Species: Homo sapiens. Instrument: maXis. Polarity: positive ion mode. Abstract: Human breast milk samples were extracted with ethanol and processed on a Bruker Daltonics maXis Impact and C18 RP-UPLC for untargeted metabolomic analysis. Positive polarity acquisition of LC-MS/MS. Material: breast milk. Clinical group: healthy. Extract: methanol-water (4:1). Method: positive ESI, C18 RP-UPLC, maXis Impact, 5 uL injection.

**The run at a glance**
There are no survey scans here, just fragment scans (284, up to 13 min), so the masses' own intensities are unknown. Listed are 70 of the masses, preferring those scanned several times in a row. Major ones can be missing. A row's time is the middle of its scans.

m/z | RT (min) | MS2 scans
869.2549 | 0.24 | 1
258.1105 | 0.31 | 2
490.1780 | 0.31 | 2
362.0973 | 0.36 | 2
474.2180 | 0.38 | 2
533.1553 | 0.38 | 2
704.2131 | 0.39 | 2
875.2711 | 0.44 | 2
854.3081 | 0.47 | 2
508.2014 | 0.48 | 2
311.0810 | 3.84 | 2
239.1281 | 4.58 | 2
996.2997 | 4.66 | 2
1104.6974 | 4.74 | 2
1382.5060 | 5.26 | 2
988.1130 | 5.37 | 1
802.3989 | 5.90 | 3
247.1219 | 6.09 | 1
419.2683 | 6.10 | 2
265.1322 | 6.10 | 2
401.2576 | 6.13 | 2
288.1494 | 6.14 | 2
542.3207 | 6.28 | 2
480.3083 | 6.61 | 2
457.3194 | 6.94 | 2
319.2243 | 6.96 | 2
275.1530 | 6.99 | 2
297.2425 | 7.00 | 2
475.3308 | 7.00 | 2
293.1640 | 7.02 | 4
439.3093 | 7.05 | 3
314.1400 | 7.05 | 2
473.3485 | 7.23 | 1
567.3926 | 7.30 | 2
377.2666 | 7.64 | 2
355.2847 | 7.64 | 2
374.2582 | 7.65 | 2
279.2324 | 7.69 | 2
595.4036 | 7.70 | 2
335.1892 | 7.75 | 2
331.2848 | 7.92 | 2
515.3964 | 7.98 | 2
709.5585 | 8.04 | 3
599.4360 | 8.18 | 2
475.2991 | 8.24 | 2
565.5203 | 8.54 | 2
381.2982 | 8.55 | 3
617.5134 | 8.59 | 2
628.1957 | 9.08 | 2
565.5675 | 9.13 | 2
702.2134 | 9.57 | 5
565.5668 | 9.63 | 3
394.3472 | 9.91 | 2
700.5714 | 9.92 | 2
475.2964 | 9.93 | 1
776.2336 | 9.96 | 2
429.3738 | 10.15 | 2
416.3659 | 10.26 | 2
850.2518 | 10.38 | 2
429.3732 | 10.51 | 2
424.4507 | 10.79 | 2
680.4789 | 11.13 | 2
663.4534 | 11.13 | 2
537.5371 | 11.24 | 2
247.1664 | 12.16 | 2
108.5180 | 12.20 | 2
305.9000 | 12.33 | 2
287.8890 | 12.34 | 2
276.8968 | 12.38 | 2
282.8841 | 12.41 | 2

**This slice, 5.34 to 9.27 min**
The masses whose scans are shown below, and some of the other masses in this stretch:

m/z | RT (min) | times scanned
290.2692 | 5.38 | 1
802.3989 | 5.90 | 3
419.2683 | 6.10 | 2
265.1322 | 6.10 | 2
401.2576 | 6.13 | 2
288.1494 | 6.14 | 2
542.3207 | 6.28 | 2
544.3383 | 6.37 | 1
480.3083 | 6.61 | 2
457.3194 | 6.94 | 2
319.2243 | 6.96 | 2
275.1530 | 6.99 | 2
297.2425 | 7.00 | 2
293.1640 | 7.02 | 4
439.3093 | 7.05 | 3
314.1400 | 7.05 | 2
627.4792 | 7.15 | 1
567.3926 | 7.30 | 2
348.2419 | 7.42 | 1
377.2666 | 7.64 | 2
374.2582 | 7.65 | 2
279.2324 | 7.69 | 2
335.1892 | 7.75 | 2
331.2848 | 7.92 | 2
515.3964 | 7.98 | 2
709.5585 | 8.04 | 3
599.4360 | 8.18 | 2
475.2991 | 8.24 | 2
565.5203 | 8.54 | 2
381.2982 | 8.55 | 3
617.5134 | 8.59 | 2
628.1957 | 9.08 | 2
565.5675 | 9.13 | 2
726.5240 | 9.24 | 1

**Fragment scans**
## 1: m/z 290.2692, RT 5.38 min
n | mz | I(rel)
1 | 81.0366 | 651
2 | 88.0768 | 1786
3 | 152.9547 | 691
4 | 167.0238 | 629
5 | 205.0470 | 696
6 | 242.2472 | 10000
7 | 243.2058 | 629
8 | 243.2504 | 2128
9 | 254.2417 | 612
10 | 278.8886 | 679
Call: Ion formula C16H36NO3+; adduct and structure open. A better scan would help confirm this. (p = 0.92).
Possible structures (probability): 0.06 16-hydroxypalmitic acid, O=C(O)CCCCCCCCCCCCCCCO as [M+NH4]+; 0.04 N,N-bis(2-hydroxyethyl)dodecan-1-amine oxide, CCCCCCCCCCCC[N+]([O-])(CCO)CCO as [M+H]+; 0.03 hydroxyhexadecanoate, CCCCCCCCCCCCCCC(O)C(=O)O as [M+NH4]+; 0.87 none of these
Assigned peaks: m/z 88.0768 C4H10NO+; m/z 242.2472 C15H32NO+ (loss of CH4O2)

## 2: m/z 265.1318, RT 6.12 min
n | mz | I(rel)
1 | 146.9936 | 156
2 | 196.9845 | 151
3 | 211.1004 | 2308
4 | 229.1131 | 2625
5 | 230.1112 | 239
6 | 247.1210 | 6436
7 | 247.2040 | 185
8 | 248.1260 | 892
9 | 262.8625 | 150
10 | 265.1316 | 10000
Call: Losses from the precursor: H2O to 247.1210, 3 H2O to 211.1004. No formula scored well. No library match.

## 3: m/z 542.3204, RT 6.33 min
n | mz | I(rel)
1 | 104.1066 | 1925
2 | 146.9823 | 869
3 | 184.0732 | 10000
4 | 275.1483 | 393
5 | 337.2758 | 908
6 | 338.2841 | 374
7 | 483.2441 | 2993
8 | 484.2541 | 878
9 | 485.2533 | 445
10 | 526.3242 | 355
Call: Ion formula probably C26H50NNaO7P+. (p = 0.87). Likely class: Glycerophospholipids.
Assigned peaks: m/z 104.1066 C5H14NO+; m/z 146.9823 C2H5NaO4P+; m/z 337.2758 C21H37O3+

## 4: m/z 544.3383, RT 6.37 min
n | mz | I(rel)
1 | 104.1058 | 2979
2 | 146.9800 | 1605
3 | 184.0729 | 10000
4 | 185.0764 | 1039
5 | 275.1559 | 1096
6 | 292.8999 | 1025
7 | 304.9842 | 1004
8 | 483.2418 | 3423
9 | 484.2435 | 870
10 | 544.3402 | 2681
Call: Tentatively the lipid LPC 20:4 (C28H50NO7P, [M+H]+). (p = 0.61).
Assigned peaks: m/z 184.0729 C5H15NO4P+; m/z 544.3402 C28H51NO7P+ (precursor)

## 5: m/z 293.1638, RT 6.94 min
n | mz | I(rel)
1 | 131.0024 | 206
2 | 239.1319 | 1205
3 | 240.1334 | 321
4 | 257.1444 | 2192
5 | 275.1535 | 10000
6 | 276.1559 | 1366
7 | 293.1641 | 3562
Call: Losses from the precursor: H2O to 275.1535. Tentative formulas, best first: C19H21N2O+, score 0.95. The first would be C19H20N2O as [M+H]+. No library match.

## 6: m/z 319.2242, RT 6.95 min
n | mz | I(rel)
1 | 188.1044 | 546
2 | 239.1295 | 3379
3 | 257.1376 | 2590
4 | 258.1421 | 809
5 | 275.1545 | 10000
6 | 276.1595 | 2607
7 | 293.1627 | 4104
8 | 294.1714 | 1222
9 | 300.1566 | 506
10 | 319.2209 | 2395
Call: Ion formula probably C18H32NaO3+. Another ion of the same compound would help confirm this. Much of the strong signal is not assigned to this ion.

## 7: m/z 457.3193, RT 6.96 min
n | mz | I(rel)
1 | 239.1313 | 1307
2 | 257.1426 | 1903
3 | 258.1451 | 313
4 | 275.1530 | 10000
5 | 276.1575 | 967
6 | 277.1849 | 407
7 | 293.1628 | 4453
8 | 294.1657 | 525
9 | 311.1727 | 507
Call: Tentative formulas, best first: C24H46N2O4P+, score 0.49. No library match.

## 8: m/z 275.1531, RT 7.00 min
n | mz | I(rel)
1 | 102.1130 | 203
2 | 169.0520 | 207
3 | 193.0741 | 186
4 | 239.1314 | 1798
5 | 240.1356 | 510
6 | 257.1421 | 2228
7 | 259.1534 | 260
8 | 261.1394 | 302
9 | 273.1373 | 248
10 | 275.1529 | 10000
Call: Losses from the precursor: H2O to 257.1421, 2 H2O to 239.1314. No formula scored well. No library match.

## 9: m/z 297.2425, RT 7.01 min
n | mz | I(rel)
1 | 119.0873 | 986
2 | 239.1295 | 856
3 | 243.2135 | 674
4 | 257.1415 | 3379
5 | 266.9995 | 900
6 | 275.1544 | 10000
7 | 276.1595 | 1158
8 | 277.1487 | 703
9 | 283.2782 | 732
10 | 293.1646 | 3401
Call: Ion formula probably C18H33O3+. Much of the strong signal is not assigned to this ion.

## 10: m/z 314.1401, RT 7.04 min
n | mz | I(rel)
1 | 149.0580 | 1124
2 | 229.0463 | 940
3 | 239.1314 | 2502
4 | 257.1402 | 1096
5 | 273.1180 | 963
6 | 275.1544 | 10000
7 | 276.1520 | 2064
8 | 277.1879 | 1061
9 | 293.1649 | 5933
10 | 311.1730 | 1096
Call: Ion formula probably C18H20NO4+. A better scan would help confirm this. Much of the strong signal is not assigned to this ion.

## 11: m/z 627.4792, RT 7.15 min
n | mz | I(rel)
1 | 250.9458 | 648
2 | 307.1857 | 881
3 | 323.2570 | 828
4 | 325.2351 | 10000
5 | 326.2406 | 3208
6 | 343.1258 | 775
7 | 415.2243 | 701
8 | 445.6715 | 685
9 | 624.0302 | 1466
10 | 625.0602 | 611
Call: Ion formula probably C34H68NaO8+. A better scan would help confirm this. (p = 0.74).
Assigned peaks: m/z 325.2351 C17H34NaO4+

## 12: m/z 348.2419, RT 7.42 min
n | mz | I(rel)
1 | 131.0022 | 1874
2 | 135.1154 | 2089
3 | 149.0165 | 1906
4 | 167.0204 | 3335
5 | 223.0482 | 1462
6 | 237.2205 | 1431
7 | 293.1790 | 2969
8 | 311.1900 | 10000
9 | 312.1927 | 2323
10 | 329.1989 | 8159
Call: No formula scored well. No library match.

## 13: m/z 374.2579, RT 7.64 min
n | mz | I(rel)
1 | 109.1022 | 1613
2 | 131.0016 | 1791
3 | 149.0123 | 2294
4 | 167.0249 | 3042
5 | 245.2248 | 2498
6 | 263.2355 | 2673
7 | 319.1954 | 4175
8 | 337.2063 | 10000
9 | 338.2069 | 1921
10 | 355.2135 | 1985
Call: No formula scored well. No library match.

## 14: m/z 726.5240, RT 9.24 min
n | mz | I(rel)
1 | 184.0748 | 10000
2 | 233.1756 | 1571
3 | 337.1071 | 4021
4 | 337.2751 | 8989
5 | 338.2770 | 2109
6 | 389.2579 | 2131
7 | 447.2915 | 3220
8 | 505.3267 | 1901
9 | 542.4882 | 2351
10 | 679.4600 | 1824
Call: No formula scored well. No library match.

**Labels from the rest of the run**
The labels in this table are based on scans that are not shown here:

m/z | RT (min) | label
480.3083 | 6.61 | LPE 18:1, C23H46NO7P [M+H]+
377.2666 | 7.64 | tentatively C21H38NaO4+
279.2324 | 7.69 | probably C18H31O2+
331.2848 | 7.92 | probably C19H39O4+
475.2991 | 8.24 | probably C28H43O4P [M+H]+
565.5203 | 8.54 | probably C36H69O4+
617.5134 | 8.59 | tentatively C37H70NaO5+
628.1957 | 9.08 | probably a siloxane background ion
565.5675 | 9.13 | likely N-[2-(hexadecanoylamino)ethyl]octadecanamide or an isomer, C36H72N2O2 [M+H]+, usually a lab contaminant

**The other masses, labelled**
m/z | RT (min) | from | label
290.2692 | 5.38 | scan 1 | probably C16H36NO3+
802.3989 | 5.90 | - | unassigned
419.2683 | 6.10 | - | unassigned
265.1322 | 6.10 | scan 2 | unassigned
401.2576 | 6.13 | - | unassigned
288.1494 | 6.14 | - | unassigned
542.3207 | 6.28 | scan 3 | tentatively C26H50NNaO7P+
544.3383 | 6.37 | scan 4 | tentatively LPC 20:4, C28H50NO7P [M+H]+
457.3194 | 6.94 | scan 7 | unassigned
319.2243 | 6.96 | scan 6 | tentatively C18H32NaO3+ (the spectrum may be mixed)
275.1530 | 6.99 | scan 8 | unassigned
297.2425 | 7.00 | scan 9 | tentatively C18H33O3+ (the spectrum may be mixed)
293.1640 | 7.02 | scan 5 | unassigned
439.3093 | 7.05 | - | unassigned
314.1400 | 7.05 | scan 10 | tentatively C18H20NO4+ (the spectrum may be mixed)
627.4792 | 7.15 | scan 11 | tentatively C34H68NaO8+
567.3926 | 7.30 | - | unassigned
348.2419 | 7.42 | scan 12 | unassigned
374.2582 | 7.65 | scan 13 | unassigned
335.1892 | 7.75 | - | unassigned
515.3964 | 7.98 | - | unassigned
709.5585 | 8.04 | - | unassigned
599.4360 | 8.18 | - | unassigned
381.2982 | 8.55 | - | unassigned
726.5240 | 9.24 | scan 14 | unassigned